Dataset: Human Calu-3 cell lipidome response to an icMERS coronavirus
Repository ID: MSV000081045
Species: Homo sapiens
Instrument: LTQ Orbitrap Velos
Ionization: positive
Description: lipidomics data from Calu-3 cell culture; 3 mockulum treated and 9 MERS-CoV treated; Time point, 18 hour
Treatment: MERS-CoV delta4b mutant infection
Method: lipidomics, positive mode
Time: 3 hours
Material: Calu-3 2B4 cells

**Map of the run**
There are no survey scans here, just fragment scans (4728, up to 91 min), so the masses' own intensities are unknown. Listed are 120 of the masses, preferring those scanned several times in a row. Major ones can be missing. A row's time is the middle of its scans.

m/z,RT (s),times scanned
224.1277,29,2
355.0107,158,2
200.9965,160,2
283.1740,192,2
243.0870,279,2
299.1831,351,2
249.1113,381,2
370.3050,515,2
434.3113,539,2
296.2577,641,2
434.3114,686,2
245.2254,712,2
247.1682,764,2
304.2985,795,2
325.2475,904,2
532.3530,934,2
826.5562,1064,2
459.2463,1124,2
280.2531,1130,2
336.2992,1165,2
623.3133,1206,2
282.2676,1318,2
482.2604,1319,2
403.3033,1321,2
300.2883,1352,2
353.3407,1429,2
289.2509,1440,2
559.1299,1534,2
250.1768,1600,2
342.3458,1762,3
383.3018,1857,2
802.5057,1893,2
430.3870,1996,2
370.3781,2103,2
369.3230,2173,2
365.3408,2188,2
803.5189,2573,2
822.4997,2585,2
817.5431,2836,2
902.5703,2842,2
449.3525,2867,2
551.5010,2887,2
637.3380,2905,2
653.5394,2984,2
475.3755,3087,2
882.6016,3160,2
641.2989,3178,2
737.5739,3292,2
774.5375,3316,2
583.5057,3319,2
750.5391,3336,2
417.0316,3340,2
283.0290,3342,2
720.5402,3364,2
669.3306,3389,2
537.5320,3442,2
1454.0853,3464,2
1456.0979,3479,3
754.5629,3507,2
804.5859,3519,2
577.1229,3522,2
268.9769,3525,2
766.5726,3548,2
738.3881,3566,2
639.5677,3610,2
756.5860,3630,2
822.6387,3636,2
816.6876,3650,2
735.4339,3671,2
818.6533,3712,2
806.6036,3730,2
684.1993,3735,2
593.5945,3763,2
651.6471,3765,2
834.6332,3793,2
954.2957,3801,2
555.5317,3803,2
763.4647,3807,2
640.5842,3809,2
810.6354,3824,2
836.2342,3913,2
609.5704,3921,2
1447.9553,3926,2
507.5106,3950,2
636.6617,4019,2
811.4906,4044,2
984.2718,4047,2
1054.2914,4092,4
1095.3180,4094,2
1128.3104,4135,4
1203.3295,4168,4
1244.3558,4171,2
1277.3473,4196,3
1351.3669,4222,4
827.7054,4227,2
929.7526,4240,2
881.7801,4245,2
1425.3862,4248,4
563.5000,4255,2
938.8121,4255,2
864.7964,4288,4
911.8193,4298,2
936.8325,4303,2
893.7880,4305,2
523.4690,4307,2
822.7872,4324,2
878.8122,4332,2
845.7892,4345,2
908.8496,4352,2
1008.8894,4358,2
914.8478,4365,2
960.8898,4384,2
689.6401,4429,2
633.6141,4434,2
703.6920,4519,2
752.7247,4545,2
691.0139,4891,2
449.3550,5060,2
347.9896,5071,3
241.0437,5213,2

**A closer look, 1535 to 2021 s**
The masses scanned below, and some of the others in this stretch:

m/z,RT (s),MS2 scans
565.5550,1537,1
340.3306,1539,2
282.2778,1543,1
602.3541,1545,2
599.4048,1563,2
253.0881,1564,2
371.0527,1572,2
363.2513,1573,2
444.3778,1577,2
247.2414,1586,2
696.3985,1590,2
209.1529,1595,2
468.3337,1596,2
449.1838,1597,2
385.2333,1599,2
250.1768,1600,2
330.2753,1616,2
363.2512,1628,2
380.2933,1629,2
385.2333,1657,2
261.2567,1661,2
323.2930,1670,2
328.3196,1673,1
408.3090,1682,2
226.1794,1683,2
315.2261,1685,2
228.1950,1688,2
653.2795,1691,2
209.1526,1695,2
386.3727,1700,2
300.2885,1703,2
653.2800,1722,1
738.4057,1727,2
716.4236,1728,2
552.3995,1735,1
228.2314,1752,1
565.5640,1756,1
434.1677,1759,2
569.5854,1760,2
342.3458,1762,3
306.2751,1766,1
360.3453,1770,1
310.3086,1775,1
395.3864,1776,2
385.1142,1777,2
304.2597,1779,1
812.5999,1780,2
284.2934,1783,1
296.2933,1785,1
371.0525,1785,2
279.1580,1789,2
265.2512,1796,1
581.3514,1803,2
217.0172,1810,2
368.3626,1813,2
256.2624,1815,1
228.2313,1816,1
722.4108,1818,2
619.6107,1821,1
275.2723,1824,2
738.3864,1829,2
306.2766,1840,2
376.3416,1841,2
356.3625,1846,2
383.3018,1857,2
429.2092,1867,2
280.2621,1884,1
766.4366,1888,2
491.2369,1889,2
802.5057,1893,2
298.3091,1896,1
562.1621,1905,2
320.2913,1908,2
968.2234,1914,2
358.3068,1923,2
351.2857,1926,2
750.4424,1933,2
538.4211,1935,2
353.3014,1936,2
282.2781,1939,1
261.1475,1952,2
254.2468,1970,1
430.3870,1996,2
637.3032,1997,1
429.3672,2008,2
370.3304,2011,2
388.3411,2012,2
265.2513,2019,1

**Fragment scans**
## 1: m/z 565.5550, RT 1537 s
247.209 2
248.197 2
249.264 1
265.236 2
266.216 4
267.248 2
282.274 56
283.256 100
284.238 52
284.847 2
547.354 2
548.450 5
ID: Tentative composition C36H71N2O2+. The selected precursor is its M+2 isotope peak.

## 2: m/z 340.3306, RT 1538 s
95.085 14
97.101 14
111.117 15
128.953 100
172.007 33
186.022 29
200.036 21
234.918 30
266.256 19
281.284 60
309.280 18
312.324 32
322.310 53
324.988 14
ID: Fragments with one fitting formula: 111.117 C8H15+, 97.101 C7H13+, 95.085 C7H11+. Formula: undetermined. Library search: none.

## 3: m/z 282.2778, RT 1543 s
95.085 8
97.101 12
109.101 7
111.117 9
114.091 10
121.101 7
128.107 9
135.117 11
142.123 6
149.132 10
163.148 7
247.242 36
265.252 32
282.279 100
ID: Tentatively the lipid FA 18:1 amide (C18H35NO, [M+H]+).
Peaks: 282.279 C18H36NO+ (precursor); 265.252 C18H33O+; 247.242 C18H31+; 149.132 C11H17+; 142.123 C8H16NO+; 135.117 C10H15+; 128.107 C7H14NO+; 121.101 C9H13+; 114.091 C6H12NO+; 111.117 C8H15+; 109.101 C8H13+; 97.101 C7H13+; 95.085 C7H11+

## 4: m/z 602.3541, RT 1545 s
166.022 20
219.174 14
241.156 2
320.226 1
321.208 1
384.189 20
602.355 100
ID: [M+Na]+ of C34H49N3O5, probably Cn1c(=O)n(Cc2cc(C(C)(C)C)c(O)c(C(C)(C)C)c2)c(=O)n(Cc2cc(C(C)(C)C)c(O)c(C(C)(C)C)c2)c1=O. Class: Benzene and substituted derivatives.
Ranked candidates for C34H49N3O5 [M+Na]+: Cn1c(=O)n(Cc2cc(C(C)(C)C)c(O)c(C(C)(C)C)c2)c(=O)n(Cc2cc(C(C)(C)C)c(O)c(C(C)(C)C)c2)c1=O (77%); other (23%)
Peaks: 602.355 C34H49N3NaO5+ (precursor); 384.189 C19H27N3NaO4+; 241.156 C15H22NaO+; 219.174 C15H23O+; 166.022 C4H5N3NaO3+

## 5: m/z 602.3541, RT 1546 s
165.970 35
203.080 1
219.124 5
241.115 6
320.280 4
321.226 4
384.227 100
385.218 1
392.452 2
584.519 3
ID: [M+Na]+ of C34H49N3O5, probably Cn1c(=O)n(Cc2cc(C(C)(C)C)c(O)c(C(C)(C)C)c2)c(=O)n(Cc2cc(C(C)(C)C)c(O)c(C(C)(C)C)c2)c1=O. Class: Benzene and substituted derivatives. A better scan would help confirm this.
Ranked candidates for C34H49N3O5 [M+Na]+: Cn1c(=O)n(Cc2cc(C(C)(C)C)c(O)c(C(C)(C)C)c2)c(=O)n(Cc2cc(C(C)(C)C)c(O)c(C(C)(C)C)c2)c1=O (73%); other (27%)
Peaks: 384.227 C22H30N3O3+; 241.115 C9H18N2NaO4+

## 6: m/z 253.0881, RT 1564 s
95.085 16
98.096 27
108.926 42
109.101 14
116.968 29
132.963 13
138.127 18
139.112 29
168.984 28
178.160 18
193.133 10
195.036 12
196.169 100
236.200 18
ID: Fragments with one fitting formula: 139.112 C9H15O+, 109.101 C8H13+, 95.085 C7H11+. Formula: undetermined. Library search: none.

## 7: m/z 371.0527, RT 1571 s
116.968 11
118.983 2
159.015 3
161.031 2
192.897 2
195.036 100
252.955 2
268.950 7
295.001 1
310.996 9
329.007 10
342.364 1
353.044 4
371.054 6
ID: Likely metal adduct ion.

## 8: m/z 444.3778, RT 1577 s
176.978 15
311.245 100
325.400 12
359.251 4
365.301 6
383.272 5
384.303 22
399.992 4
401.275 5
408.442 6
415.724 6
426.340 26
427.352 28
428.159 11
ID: Precursor loses NH3 to 427.352. Formula candidates: C24H50N3O4+, score 0.28. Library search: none.

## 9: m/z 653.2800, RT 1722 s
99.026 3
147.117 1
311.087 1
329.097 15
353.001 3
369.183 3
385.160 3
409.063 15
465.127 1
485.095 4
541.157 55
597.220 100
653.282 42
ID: Precursor loses C4H8 to 597.220. Formula candidates: C36H42N2NaO8+, score 0.22. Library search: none.

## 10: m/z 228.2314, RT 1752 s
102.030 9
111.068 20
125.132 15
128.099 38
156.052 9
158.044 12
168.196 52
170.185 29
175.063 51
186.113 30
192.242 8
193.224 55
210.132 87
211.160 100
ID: Tentative composition C14H30NO+. A better scan would help confirm this. Some main peaks are unassigned, so the spectrum may be mixed.

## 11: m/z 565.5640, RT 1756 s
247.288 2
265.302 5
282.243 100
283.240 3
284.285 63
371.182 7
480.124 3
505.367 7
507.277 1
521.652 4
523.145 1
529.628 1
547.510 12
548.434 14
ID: The ion is C36H73N2O2+. A better scan would help confirm this.
Peaks: 282.243 C17H32NO2+

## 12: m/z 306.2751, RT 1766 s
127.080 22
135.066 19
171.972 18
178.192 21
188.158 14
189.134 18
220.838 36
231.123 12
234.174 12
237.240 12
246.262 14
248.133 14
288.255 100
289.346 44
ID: Tentative composition C18H37NNaO+. This ion alone may not settle the call. Some main peaks are unassigned, so the spectrum may be mixed.

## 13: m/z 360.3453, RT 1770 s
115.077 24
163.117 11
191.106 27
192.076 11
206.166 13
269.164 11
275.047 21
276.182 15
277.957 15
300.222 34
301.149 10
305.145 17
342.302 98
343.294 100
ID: Tentative composition C21H46NO3+. Some main peaks are unassigned, so the spectrum may be mixed.

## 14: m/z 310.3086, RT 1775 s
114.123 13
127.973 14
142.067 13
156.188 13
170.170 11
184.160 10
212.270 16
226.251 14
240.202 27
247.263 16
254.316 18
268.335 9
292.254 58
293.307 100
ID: Tentative composition C20H40NO+.

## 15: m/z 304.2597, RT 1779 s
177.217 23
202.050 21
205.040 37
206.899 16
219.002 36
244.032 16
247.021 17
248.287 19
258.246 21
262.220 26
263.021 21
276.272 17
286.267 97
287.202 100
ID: The ion is C18H35NNaO+. This ion alone may not settle the call. Some main peaks are unassigned, so the spectrum may be mixed.

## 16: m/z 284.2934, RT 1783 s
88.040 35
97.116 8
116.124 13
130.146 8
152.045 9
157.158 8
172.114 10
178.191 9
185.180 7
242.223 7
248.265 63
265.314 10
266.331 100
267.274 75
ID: Tentative composition C18H38NO+.

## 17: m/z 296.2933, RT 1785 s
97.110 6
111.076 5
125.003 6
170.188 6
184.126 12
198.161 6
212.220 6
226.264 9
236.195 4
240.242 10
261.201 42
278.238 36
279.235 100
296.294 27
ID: The ion is C19H38NO+. A better scan would help confirm this. Some main peaks are unassigned, so the spectrum may be mixed.

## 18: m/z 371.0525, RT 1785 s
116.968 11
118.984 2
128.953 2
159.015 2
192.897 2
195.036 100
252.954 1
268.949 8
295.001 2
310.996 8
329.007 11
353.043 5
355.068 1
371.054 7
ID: Likely metal adduct ion. A better scan would help confirm this.

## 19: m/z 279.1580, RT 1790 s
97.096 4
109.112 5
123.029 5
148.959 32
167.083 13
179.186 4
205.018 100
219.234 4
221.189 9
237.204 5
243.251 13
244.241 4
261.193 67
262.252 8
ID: The ion is C16H23O4+. A better scan would help confirm this. Some main peaks are unassigned, so the spectrum may be mixed.

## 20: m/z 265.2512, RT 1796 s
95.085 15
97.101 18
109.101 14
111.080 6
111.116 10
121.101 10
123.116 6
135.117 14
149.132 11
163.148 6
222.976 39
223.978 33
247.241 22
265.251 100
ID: The ion is C18H33O+. Class: Fatty Acyls.
Peaks: 265.251 C18H33O+ (precursor); 247.241 C18H31+; 163.148 C12H19+; 149.132 C11H17+; 135.117 C10H15+; 123.116 C9H15+; 121.101 C9H13+; 111.116 C8H15+; 111.080 C7H11O+; 109.101 C8H13+; 97.101 C7H13+; 95.085 C7H11+

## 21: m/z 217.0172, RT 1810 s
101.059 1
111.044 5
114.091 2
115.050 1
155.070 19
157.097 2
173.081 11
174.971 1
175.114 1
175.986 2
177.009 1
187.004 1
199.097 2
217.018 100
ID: Fragments with one fitting formula: 111.044 C6H7O2+. Formula: undetermined. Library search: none.

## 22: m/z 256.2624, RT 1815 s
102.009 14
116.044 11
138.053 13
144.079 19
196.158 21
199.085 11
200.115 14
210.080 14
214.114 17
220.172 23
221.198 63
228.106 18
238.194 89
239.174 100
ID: Tentative composition C16H34NO+. Some main peaks are unassigned, so the spectrum may be mixed.

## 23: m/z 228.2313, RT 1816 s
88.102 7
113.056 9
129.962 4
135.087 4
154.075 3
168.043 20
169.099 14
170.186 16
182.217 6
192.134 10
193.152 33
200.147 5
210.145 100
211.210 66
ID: Tentative composition C14H30NO+. Some main peaks are unassigned, so the spectrum may be mixed.

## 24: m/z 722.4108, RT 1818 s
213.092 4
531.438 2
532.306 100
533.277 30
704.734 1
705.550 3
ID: [M+Na]+ of C42H57N3O6; best candidate, uncertain: Antioxidant TH-1790, Cc1cc(C(C)(C)C)c(O)c(C)c1Cn1c(=O)n(Cc2c(C)cc(C(C)(C)C)c(O)c2C)c(=O)n(Cc2c(C)cc(C(C)(C)C)c(O)c2C)c1=O. Class: Benzene and substituted derivatives. A better scan would help confirm this.
Ranked candidates for C42H57N3O6 [M+Na]+: Antioxidant TH-1790, Cc1cc(C(C)(C)C)c(O)c(C)c1Cn1c(=O)n(Cc2c(C)cc(C(C)(C)C)c(O)c2C)c(=O)n(Cc2c(C)cc(C(C)(C)C)c(O)c2C)c1=O (52%); CCc1cc(Cn2c(=O)n(Cc3cc(CC)c(O)c(C(C)(C)C)c3)c(=O)n(Cc3cc(CC)c(O)c(C(C)(C)C)c3)c2=O)cc(C(C)(C)C)c1O (3%); CC(C)c1cc(Cn2c(=O)n(Cc3cc(C(C)C)c(O)c(C(C)C)c3)c(=O)n(Cc3cc(C(C)C)c(O)c(C(C)C)c3)c2=O)cc(C(C)C)c1O (3%); other (42%)
Peaks: 533.277 C33H38N2NaO3+; 532.306 C33H42NO5+; 213.092 C14H13O2+

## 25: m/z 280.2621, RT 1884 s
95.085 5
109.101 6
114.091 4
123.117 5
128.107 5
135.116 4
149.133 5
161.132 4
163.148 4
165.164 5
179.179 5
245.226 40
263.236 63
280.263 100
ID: The ion is C18H34NO+. Class: Fatty Acyls.
Peaks: 280.263 C18H34NO+ (precursor); 263.236 C18H31O+; 245.226 C18H29+; 179.179 C13H23+; 165.164 C12H21+; 163.148 C12H19+; 149.133 C11H17+; 135.116 C10H15+; 128.107 C7H14NO+; 123.117 C9H15+; 114.091 C6H12NO+; 109.101 C8H13+; 95.085 C7H11+

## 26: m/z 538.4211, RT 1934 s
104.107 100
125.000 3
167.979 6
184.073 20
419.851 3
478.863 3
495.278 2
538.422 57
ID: The ion is C28H61NO6P+.
Peaks: 538.422 C28H61NO6P+ (precursor); 184.073 C5H15NO4P+; 104.107 C5H14NO+

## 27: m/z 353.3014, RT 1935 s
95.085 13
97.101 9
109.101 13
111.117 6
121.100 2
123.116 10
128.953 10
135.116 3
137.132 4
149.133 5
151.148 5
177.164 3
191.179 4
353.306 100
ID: Tentative composition C22H41O3+.
Peaks: 353.306 C22H41O3+ (precursor); 191.179 C14H23+; 177.164 C13H21+; 151.148 C11H19+; 149.133 C11H17+; 137.132 C10H17+; 135.116 C10H15+; 123.116 C9H15+; 121.100 C9H13+; 111.117 C8H15+; 109.101 C8H13+; 97.101 C7H13+; 95.085 C7H11+

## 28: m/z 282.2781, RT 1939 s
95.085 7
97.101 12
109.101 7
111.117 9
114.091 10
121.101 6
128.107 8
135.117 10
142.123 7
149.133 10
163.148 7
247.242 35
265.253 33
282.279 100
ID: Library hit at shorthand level: FA 18:1 amide | C18H35NO | [M+H]+.
Peaks: 282.279 C18H36NO+ (precursor); 265.253 C18H33O+; 247.242 C18H31+; 149.133 C11H17+; 142.123 C8H16NO+; 135.117 C10H15+; 128.107 C7H14NO+; 121.101 C9H13+; 114.091 C6H12NO+; 111.117 C8H15+; 109.101 C8H13+; 97.101 C7H13+; 95.085 C7H11+

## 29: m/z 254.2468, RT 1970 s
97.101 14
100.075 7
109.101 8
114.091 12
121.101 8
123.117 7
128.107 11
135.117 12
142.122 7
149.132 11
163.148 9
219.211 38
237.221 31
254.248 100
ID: C16H32NO+; most likely C16H31NO as [M+H]+. No structure assigned.
Peaks: 254.248 C16H32NO+ (precursor); 237.221 C16H29O+; 219.211 C16H27+; 142.122 C8H16NO+; 135.117 C10H15+; 128.107 C7H14NO+; 123.117 C9H15+; 121.101 C9H13+; 114.091 C6H12NO+; 109.101 C8H13+; 100.075 C5H10NO+; 97.101 C7H13+

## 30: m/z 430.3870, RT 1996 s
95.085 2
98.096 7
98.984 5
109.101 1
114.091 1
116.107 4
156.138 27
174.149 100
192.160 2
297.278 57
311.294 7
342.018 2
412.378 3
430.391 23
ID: C25H52NO4+; most likely C25H51NO4 as [M+H]+. No structure assigned. Class: Fatty Acyls.
Ranked candidates for C25H51NO4 [M+H]+: CCCCCCCCCCCCCCCC(=O)OC(C)CN(CC(C)O)CC(C)O (in silico) (17%); other (83%)
Peaks: 430.391 C25H52NO4+ (precursor); 311.294 C20H39O2+; 297.278 C19H37O2+; 174.149 C9H20NO2+; 156.138 C9H18NO+; 116.107 C6H14NO+; 98.096 C6H12N+

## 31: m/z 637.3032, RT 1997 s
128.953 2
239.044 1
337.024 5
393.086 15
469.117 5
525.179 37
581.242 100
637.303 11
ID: Precursor loses C4H8 to 581.242. Formula candidates: C29H49O15+, score 0.87; C27H50NaO15+, score 0.09. The first would be C29H48O15 as [M+H]+. Assuming C29H49O15+: assigned product ions: 581.242 C25H41O15+, 525.179 C21H33O15+, 469.117 C17H25O15+, 393.086 C11H21O15+. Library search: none.

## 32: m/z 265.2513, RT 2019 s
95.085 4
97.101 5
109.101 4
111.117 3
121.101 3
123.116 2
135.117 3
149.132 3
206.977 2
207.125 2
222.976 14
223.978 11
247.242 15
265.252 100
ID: The ion is C18H33O+. Class: Fatty Acyls.
Peaks: 265.252 C18H33O+ (precursor); 247.242 C18H31+; 149.132 C11H17+; 135.117 C10H15+; 123.116 C9H15+; 121.101 C9H13+; 111.117 C8H15+; 109.101 C8H13+; 97.101 C7H13+; 95.085 C7H11+

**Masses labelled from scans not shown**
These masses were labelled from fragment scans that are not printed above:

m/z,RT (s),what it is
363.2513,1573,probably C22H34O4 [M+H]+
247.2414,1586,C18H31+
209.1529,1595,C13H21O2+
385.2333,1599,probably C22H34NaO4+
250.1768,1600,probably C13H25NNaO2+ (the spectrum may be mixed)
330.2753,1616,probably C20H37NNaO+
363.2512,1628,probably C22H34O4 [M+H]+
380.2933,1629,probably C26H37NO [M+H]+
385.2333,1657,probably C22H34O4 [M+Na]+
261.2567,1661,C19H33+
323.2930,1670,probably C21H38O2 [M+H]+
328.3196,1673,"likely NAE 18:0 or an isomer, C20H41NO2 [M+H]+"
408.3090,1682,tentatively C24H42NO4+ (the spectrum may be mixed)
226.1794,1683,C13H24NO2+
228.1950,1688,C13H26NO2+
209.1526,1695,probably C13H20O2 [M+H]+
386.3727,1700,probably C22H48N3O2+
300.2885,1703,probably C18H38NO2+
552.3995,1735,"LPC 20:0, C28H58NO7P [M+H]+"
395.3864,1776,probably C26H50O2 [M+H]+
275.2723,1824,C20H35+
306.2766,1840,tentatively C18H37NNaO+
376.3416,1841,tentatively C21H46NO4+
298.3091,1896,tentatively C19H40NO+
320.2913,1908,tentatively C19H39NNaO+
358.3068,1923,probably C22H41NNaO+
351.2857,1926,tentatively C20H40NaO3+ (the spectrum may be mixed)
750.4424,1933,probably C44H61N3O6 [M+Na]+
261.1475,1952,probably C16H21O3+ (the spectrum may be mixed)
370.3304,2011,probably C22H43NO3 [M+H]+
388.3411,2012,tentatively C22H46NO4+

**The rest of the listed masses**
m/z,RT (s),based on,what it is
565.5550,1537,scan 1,perhaps an isotope peak of C36H71N2O2+
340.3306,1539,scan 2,unknown
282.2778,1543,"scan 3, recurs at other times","tentatively FA 18:1 amide, C18H35NO [M+H]+, usually a lab contaminant (perhaps background, or a peak's tail)"
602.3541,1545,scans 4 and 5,"likely Cn1c(=O)n(Cc2cc(C(C)(C)C)c(O)c(C(C)(C)C)c2)c(=O)n(Cc2cc(C(C)(C)C)c(O)c(C(C)(C)C)c2)c1=O, C34H49N3O5 [M+Na]+, usually a lab contaminant"
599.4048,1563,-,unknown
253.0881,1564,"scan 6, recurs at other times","unknown (perhaps background, or a peak's tail)"
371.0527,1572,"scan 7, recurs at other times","probably a metal adduct ion (perhaps background, or a peak's tail)"
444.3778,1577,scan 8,unknown
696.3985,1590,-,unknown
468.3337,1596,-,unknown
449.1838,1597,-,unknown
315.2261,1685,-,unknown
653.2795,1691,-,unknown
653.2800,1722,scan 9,unknown
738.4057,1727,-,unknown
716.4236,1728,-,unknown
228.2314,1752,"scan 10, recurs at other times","tentatively C14H30NO+ (the spectrum may be mixed) (perhaps background, or a peak's tail)"
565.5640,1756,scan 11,probably C36H73N2O2+
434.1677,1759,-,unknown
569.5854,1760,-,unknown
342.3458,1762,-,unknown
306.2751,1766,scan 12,tentatively C18H37NNaO+ (the spectrum may be mixed)
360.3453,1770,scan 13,tentatively C21H46NO3+ (the spectrum may be mixed)
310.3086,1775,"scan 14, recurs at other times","tentatively C20H40NO+ (perhaps background, or a peak's tail)"
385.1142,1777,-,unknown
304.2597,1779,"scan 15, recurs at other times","probably C18H35NNaO+ (the spectrum may be mixed) (perhaps background, or a peak's tail)"
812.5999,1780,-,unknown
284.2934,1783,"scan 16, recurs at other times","tentatively C18H38NO+ (perhaps background, or a peak's tail)"
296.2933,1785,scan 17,probably C19H38NO+ (the spectrum may be mixed)
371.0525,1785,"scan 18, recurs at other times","probably a metal adduct ion (perhaps background, or a peak's tail)"
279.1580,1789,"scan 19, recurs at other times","probably C16H23O4+ (the spectrum may be mixed) (perhaps background, or a peak's tail)"
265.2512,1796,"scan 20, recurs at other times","C18H33O+ (perhaps background, or a peak's tail)"
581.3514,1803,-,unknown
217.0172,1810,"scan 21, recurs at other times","unknown (perhaps background, or a peak's tail)"
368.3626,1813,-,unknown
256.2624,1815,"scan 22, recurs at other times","tentatively C16H34NO+ (the spectrum may be mixed) (perhaps background, or a peak's tail)"
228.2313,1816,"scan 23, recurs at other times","tentatively C14H30NO+ (the spectrum may be mixed) (perhaps background, or a peak's tail)"
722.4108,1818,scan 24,"tentatively Antioxidant TH-1790, C42H57N3O6 [M+Na]+, usually a lab contaminant"
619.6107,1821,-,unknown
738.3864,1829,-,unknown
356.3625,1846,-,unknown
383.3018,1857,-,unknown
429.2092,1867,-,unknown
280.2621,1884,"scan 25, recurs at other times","C18H34NO+ (perhaps background, or a peak's tail)"
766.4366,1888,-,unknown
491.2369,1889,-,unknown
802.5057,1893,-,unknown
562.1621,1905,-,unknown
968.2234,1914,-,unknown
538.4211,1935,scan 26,C28H61NO6P+
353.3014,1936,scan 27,tentatively C22H41O3+
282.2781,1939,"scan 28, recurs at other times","putatively FA 18:1 amide, C18H35NO [M+H]+, usually a lab contaminant (perhaps background, or a peak's tail)"
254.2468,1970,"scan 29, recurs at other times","probably C16H31NO [M+H]+ (perhaps background, or a peak's tail)"
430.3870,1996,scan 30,probably C25H51NO4 [M+H]+
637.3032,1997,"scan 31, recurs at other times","unknown (perhaps background, or a peak's tail)"
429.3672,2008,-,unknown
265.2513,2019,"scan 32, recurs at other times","C18H33O+ (perhaps background, or a peak's tail)"